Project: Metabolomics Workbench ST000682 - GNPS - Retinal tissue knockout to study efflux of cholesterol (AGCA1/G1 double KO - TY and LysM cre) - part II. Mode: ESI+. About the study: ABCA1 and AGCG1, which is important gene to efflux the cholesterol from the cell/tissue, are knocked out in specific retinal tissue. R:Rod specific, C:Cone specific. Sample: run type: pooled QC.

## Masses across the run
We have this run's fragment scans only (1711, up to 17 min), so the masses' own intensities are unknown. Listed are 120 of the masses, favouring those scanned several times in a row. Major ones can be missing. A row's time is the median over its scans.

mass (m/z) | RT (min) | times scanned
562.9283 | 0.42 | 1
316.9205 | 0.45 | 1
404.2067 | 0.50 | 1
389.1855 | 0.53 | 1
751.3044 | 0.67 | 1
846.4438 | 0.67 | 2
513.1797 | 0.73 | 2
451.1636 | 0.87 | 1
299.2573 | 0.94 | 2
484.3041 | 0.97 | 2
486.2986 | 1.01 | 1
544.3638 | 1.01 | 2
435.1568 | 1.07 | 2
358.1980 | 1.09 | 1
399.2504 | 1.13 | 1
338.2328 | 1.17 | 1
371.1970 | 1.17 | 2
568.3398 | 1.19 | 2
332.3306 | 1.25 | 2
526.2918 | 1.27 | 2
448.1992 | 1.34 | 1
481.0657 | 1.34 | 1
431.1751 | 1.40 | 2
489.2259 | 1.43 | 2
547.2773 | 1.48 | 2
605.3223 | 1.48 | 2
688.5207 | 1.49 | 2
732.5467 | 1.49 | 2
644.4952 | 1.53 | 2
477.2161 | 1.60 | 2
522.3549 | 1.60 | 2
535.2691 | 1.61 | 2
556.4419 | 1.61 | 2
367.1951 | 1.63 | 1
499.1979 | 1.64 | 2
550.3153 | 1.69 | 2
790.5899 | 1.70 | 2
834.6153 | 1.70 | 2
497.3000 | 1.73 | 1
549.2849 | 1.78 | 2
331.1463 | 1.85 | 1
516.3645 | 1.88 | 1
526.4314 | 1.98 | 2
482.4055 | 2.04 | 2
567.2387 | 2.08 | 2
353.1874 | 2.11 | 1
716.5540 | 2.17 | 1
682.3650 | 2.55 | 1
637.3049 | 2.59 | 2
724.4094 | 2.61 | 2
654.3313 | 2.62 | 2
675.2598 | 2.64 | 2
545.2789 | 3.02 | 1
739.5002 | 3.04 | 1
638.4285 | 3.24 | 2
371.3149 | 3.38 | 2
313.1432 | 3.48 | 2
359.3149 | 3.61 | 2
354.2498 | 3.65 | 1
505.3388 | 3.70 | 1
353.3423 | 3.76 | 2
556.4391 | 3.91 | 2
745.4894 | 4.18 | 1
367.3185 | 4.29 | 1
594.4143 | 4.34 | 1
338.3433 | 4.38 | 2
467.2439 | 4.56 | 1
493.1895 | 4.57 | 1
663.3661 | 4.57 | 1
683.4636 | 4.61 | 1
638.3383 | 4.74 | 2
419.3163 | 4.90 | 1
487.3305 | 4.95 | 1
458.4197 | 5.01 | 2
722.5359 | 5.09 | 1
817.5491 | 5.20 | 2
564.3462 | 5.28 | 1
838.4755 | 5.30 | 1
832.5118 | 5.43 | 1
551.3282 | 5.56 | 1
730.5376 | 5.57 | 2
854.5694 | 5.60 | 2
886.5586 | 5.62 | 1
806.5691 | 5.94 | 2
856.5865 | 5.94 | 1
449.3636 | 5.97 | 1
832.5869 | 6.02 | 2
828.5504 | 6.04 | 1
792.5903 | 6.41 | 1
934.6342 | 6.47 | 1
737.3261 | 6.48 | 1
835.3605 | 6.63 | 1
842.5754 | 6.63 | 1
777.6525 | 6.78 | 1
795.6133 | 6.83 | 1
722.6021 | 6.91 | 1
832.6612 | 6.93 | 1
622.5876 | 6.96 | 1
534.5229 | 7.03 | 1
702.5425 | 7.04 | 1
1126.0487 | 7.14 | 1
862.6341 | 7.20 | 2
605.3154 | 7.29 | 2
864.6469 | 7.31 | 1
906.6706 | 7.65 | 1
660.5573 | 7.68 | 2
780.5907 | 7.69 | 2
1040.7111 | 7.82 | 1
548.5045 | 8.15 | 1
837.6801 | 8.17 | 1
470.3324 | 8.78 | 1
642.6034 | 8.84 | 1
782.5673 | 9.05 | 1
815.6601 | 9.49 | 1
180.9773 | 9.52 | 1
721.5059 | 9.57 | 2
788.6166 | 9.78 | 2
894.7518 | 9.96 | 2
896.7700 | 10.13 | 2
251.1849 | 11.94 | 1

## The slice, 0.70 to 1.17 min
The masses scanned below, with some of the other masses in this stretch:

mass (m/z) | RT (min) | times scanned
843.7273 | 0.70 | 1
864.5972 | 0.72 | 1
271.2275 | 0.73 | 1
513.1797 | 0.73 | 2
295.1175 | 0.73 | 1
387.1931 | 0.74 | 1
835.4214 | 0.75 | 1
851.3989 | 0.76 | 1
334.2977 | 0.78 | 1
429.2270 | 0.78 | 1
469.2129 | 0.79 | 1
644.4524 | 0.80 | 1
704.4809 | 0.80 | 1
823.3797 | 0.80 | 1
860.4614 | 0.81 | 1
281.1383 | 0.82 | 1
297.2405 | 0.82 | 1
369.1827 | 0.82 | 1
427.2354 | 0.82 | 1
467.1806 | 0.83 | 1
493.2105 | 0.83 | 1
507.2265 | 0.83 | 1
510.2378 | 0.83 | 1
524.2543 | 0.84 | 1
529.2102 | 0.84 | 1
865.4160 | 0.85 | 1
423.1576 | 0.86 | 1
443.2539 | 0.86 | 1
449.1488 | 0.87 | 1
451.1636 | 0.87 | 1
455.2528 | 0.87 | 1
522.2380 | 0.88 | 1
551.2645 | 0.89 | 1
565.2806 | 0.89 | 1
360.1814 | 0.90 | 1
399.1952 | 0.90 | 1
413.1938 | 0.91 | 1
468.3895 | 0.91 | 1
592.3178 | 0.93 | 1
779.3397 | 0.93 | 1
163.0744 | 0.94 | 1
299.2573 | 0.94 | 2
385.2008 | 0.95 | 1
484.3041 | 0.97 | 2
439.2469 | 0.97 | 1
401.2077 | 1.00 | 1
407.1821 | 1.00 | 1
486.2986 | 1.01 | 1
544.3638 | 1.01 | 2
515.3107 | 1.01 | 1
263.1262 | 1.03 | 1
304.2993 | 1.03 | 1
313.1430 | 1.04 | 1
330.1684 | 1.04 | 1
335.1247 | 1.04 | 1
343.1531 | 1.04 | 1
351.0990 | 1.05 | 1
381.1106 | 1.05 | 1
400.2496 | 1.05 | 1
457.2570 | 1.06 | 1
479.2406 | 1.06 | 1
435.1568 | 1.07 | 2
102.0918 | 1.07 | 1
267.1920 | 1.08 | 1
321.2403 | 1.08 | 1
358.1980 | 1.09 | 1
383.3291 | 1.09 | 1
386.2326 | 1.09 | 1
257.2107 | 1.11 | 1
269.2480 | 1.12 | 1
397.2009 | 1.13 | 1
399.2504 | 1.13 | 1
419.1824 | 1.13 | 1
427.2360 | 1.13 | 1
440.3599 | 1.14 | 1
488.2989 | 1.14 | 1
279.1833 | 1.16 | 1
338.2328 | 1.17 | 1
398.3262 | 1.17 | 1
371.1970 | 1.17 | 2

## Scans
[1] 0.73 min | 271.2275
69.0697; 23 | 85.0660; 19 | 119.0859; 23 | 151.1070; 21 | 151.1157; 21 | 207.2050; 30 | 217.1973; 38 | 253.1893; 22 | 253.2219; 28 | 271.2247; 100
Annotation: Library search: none. No formula scored well. Low-mass fragments fit 85.0660 C5H9O+, 69.0697 C5H9+.

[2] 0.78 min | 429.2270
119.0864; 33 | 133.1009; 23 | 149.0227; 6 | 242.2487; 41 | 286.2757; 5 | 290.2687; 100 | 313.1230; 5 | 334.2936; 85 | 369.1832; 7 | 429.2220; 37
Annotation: Ion formula probably C25H33O6+. A better scan would help confirm this. Much of the strong signal is not assigned to this ion.

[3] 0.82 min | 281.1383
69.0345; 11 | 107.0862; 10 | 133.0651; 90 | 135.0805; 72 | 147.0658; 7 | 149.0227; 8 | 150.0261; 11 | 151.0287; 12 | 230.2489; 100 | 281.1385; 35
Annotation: Ion formula C15H21O5+; adduct and structure open.
Annotated peaks: 281.1385 C15H21O5+ precursor | 149.0227 C8H5O3+ loss of C7H16O2 | 147.0658 C6H11O4+ loss of C9H10O | 135.0805 C9H11O+ loss of C6H10O4 | 133.0651 C9H9O+ loss of C6H12O4 | 107.0862 C8H11+ loss of C7H10O5 | 69.0345 C4H5O+

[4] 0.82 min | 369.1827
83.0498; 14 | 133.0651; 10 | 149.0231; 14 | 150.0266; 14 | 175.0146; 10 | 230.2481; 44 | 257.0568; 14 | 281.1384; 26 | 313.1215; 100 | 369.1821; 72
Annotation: Ion formula probably C21H25N2O4+. A better scan would help confirm this. Much of the strong signal is not assigned to this ion.

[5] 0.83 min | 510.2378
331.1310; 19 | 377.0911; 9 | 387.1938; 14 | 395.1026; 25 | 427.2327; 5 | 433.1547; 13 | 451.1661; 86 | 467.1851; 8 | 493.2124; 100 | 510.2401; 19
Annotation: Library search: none. No formula scored well. Neutral losses: NH3 to 493.2124, C3H9N to 451.1661.

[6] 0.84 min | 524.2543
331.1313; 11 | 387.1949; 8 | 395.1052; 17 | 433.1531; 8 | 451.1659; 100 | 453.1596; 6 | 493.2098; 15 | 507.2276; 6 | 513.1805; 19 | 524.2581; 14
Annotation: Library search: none. Candidate ion formulas, none certain: C32H34N3O4+ 0.37. Neutral losses: CH5N to 493.2098.

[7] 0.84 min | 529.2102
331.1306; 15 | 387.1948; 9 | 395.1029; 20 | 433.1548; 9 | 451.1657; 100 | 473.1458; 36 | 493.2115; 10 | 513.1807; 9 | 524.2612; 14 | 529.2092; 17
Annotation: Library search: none. Candidate ion formulas, none certain: C32H30N2NaO4+ 0.45. Neutral losses: C4H8 to 473.1458, C6H6 to 451.1657.

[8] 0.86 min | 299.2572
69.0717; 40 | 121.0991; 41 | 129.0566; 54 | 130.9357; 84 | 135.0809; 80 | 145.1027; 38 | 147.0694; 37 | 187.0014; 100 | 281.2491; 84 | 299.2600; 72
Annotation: Ion formula probably C18H35O3+.

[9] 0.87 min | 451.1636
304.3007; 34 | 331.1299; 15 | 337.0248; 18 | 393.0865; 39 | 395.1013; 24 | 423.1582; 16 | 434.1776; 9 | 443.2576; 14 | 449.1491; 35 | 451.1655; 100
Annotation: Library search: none. No formula scored well. Neutral losses: C4H8 to 395.1013.

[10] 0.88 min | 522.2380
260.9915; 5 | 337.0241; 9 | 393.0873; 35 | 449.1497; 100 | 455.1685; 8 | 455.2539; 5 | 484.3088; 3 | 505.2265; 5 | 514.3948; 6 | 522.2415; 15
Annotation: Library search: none. Candidate ion formulas, none certain: C23H40NO10S+ 0.17.

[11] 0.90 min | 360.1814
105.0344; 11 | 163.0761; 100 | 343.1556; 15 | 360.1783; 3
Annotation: Tentatively Di(propylene glycol) dibenzoate, CC(COCC(C)OC(=O)c1ccccc1)OC(=O)c1ccccc1 or a related isomer (C20H22O5, [M+NH4]+).
Ranked candidates for C20H22O5 [M+NH4]+: Di(propylene glycol) dibenzoate, CC(COCC(C)OC(=O)c1ccccc1)OC(=O)c1ccccc1 (0.29) | 2-(2-benzoyloxypropoxy)propyl benzoate, CC(COC(=O)c1ccccc1)OCC(C)OC(=O)c1ccccc1 (0.10) | 2-(1-benzoyloxypropan-2-yloxy)propyl benzoate, CC(COC(=O)c1ccccc1)OC(C)COC(=O)c1ccccc1 (0.08) | 3-(3-benzoyloxypropoxy)propyl benzoate, O=C(OCCCOCCCOC(=O)c1ccccc1)c1ccccc1 (0.07) | something else (0.46)
Annotated peaks: 360.1783 C20H26NO5+ precursor | 343.1556 C20H23O5+ loss of NH3 | 163.0761 C10H11O2+ loss of C10H15NO3 | 105.0344 C7H5O+

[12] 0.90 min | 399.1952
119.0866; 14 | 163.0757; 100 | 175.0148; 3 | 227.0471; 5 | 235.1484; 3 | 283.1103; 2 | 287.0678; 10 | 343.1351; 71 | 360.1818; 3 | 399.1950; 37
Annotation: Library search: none. Candidate ion formulas, none certain: C27H27O3+ 0.55; C19H31N2O5S+ 0.23. Under C27H27O3+: assigned ions: 343.1351 C23H19O3+, 163.0757 C10H11O2+, 119.0866 C9H11+.

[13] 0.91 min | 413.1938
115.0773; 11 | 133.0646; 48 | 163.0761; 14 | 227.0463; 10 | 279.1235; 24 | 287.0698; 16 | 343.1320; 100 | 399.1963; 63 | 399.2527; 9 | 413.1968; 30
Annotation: Ion formula probably C22H30NaO6+.
Annotated peaks: 413.1968 C22H30NaO6+ precursor | 279.1235 C15H19O5+ loss of C7H11NaO | 163.0761 C10H11O2+ | 133.0646 C9H9O+

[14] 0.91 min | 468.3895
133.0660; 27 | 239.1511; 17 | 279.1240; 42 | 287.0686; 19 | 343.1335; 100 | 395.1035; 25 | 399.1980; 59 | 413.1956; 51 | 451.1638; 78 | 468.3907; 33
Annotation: Ion formula probably C24H54NO7+. The call may need more than this one scan. Much of the strong signal is not assigned to this ion.

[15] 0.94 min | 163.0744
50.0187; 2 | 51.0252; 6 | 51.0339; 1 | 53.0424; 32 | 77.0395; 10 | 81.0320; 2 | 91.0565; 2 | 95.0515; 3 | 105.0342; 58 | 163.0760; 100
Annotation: Ion formula C10H11O2+; adduct and structure open. A better scan would help confirm this.
Ranked candidates for C10H10O2 [M+H]+: Allyl benzoate, C=CCOC(=O)c1ccccc1 (0.14) | 2-(oxiran-2-yl)-1-phenylethanone, O=C(CC1CO1)c1ccccc1 (0.05) | something else (0.81)
Annotated peaks: 163.0760 C10H11O2+ precursor | 105.0342 C7H5O+ loss of C3H6O | 77.0395 C6H5+ loss of C4H6O2

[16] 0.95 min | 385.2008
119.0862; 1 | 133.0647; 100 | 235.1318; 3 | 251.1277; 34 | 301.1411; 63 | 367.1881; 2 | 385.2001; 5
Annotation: C23H29O5+; most likely C23H28O5 as [M+H]+. No structure assigned.
Annotated peaks: 385.2001 C23H29O5+ precursor | 251.1277 C14H19O4+ loss of C9H10O | 133.0647 C9H9O+

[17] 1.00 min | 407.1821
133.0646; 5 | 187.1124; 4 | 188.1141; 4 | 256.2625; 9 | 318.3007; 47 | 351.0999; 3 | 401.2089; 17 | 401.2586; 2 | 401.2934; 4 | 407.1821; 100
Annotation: Comes out with scan 16, and together they fit one molecule, C23H28O5, as [M+H]+ there and [M+Na]+ here. That would make the ion C23H28NaO5+.

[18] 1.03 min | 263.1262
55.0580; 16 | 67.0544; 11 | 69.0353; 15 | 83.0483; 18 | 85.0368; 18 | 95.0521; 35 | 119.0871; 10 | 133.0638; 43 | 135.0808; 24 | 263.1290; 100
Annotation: Ion formula probably C15H19O4+. A better scan would help confirm this.

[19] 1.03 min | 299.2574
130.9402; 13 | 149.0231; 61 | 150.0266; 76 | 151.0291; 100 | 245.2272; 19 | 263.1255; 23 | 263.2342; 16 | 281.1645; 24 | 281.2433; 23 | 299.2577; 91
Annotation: Ion formula probably C18H35O3+. A better scan would help confirm this. Much of the strong signal is not assigned to this ion.

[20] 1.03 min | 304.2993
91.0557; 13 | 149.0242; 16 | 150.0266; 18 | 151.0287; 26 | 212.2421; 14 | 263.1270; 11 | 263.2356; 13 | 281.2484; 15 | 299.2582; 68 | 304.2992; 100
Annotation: Ion formula probably C21H38N+. Much of the strong signal is not assigned to this ion.

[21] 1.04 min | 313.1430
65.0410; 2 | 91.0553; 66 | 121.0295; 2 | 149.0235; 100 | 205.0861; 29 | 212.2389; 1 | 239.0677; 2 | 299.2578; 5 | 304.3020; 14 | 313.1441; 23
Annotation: [M+H]+ of C19H20O4; probably Benzyl butyl phthalate, CCCCOC(=O)c1ccccc1C(=O)OCc1ccccc1 or a near isomer. Class: Benzene and substituted derivatives.
Ranked candidates for C19H20O4 [M+H]+: Benzyl butyl phthalate, CCCCOC(=O)c1ccccc1C(=O)OCc1ccccc1 (0.45) | something else (0.55)
Annotated peaks: 313.1441 C19H21O4+ precursor | 205.0861 C12H13O3+ loss of C7H8O | 149.0235 C8H5O3+ loss of C11H16O | 91.0553 C7H7+

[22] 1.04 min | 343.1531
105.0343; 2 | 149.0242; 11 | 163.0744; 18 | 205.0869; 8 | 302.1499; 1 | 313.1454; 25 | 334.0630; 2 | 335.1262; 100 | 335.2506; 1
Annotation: Ion formula probably C20H23O5+. A better scan would help confirm this. Much of the strong signal is not assigned to this ion.

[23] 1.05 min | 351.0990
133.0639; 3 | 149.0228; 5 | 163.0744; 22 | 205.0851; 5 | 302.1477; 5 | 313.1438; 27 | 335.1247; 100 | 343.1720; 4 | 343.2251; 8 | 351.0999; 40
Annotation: Elutes with scan 21, and together they fit one molecule, C19H20O4, as [M+H]+ there and [M+K]+ here. The ion is then C19H20KO4+.

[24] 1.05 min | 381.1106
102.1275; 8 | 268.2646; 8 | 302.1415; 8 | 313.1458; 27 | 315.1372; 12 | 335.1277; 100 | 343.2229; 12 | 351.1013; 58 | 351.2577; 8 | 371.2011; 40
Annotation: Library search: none. No formula scored well. Neutral losses: CH2O to 351.1013. Low-mass fragments fit 102.1275 C6H16N+.

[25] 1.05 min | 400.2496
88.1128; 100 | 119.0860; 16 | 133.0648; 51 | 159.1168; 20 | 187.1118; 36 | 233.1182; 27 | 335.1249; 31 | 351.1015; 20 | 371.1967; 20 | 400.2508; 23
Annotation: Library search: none. Candidate ion formulas, none certain: C24H34NO4+ 0.56. Under C24H34NO4+: fragment formulas: 233.1182 C14H17O3+, 187.1118 C13H15O+, 159.1168 C12H15+, 133.0648 C9H9O+, 119.0860 C9H11+, 88.1128 C5H14N+.

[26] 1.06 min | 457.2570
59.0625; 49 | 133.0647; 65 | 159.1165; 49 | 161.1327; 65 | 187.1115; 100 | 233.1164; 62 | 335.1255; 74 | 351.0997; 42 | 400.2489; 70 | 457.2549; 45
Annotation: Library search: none. No formula scored well. Low-mass fragments fit 161.1327 C12H17+, 159.1165 C12H15+.

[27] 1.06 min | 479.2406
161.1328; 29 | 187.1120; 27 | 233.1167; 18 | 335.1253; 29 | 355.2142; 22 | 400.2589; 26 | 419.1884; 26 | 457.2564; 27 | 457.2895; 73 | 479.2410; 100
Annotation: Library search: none. No formula scored well. Low-mass fragments fit 161.1328 C12H17+.

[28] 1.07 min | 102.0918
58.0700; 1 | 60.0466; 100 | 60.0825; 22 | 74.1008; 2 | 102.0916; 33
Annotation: Ion formula probably C5H12NO+. Much of the strong signal is not assigned to this ion.

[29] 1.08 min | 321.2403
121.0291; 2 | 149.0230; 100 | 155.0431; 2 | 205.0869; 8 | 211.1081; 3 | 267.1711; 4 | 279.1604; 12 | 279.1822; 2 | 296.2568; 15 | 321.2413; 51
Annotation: Ion formula C18H34NaO3+; adduct and structure open. This ion alone may not settle the call.

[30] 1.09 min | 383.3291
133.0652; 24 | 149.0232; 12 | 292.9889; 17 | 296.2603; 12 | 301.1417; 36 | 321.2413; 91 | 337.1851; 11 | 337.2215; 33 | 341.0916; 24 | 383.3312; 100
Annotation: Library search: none. No formula scored well.

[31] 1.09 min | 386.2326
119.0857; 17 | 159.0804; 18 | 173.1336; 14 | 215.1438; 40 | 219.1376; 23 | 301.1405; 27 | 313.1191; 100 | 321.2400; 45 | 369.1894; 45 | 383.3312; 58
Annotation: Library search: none. No formula scored well. Low-mass fragments fit 173.1336 C13H17+, 119.0857 C9H11+.

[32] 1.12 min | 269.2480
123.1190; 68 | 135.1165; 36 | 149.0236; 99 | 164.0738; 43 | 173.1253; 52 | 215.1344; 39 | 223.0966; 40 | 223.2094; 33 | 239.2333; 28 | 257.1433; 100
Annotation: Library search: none. No formula scored well.

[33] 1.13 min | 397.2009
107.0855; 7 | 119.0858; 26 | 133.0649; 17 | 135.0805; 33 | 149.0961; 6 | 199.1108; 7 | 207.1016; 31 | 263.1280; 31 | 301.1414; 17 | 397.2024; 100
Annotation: Ion formula probably C24H29O5+.
Ranked candidates for C24H30O6 [M+H-H2O]+: Dimethyldibenzylidene sorbitol, Cc1ccc(C2OC3COC(c4ccc(C)c(C)c4)OC3C(C(O)CO)O2)cc1C (0.10) | Cc1cc(C)cc(C2OC3COC(c4cc(C)cc(C)c4)OC3C(C(O)CO)O2)c1 (0.03) | something else (0.87)
Annotated peaks: 397.2024 C24H29O5+ precursor | 263.1280 C15H19O4+ loss of C9H10O | 207.1016 C12H15O3+ loss of C12H14O2 | 199.1108 C14H15O+ loss of C10H14O4 | 149.0961 C10H13O+ | 135.0805 C9H11O+ | 133.0649 C9H9O+ | 119.0858 C9H11+ | 107.0855 C8H11+

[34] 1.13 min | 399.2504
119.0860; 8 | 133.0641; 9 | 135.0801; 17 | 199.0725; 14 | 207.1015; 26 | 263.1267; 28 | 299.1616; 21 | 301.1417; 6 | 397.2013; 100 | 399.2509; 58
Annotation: Ion formula probably C18H40O7P+. A better scan would help confirm this.

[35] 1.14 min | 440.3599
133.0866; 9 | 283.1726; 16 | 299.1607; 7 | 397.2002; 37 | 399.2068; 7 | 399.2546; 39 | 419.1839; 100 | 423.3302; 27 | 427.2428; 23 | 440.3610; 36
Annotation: Ion formula probably C22H50NO7+. A better scan would help confirm this. Much of the strong signal is not assigned to this ion.

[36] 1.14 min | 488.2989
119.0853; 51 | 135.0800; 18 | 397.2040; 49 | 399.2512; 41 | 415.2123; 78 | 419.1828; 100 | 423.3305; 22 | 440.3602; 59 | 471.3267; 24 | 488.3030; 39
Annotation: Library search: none. No formula scored well. Low-mass fragments fit 119.0853 C9H11+.

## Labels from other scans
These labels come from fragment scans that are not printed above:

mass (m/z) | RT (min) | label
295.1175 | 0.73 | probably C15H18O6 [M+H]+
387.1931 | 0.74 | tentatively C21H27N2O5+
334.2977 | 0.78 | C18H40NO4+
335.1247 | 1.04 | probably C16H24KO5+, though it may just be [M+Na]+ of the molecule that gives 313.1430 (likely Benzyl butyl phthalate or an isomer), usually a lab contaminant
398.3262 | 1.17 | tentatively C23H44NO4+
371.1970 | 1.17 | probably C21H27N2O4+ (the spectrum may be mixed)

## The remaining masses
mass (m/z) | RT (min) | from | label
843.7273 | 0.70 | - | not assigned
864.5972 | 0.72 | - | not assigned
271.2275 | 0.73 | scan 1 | not assigned
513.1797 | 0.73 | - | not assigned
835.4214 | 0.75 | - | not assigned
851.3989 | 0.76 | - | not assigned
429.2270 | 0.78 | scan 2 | tentatively C25H33O6+ (the spectrum may be mixed)
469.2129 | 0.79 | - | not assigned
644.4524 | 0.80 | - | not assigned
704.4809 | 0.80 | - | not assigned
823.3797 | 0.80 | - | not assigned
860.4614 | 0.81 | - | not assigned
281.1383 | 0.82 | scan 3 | C15H21O5+
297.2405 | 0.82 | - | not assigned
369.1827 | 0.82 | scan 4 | tentatively C21H25N2O4+ (the spectrum may be mixed)
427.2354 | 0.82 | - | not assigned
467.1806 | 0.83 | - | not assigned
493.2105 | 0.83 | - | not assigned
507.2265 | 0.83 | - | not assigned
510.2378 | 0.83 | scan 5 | not assigned
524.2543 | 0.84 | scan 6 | not assigned
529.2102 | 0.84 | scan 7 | not assigned
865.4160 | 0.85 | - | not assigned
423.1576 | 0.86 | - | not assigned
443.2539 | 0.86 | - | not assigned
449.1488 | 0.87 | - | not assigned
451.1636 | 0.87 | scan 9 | not assigned
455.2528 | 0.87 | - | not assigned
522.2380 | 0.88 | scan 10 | not assigned
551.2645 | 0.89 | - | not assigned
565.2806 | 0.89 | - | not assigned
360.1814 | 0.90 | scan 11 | tentatively Di(propylene glycol) dibenzoate or an isomer, C20H22O5 [M+NH4]+, usually a lab contaminant
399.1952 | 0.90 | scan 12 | not assigned
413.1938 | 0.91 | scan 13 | tentatively C22H30NaO6+
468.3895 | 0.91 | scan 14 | tentatively C24H54NO7+ (the spectrum may be mixed)
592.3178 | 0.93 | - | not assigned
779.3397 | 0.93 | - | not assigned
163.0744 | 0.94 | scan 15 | probably C10H11O2+
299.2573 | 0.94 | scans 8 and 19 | tentatively C18H35O3+
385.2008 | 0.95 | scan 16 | probably C23H28O5 [M+H]+
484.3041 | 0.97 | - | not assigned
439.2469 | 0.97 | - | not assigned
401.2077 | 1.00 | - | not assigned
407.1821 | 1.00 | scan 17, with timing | probably [M+Na]+ of the molecule that gives 385.2008 (C23H28O5)
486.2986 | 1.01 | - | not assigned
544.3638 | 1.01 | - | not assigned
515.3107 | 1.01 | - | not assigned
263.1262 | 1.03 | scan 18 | tentatively C15H19O4+
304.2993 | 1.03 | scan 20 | tentatively C21H38N+ (the spectrum may be mixed)
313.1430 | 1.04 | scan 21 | likely Benzyl butyl phthalate or an isomer, C19H20O4 [M+H]+, usually a lab contaminant
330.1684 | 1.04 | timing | probably [M+NH4]+ of the molecule that gives 313.1430 (likely Benzyl butyl phthalate or an isomer), usually a lab contaminant
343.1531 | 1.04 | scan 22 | tentatively C20H23O5+ (the spectrum may be mixed)
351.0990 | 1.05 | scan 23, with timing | probably [M+K]+ of the molecule that gives 313.1430 (likely Benzyl butyl phthalate or an isomer), usually a lab contaminant
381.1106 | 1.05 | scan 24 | not assigned
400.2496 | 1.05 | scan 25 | not assigned
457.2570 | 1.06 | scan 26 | not assigned
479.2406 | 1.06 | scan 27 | not assigned
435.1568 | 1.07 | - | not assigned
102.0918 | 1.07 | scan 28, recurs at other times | tentatively C5H12NO+ (the spectrum may be mixed) (perhaps background, or a peak's tail)
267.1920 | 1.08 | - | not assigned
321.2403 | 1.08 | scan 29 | probably C18H34NaO3+
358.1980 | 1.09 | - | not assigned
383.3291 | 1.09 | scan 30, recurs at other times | not assigned (perhaps background, or a peak's tail)
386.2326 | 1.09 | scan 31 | not assigned
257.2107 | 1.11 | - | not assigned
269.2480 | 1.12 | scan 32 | not assigned
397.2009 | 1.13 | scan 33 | tentatively C24H29O5+
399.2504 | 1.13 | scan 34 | tentatively C18H40O7P+
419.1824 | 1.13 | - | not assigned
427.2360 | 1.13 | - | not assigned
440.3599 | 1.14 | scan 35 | tentatively C22H50NO7+ (the spectrum may be mixed)
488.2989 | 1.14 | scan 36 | not assigned
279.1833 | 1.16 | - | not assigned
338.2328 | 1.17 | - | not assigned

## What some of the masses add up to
- At 0.95 min, 2 masses probably come from one molecule, C23H28O5: 385.2008 [M+H]+ and 407.1821 [M+Na]+.
- At 1.04 min, 3 masses probably come from one molecule, likely Benzyl butyl phthalate or an isomer (C19H20O4), usually a lab contaminant: 313.1430 [M+H]+, 330.1684 [M+NH4]+ and 351.0990 [M+K]+.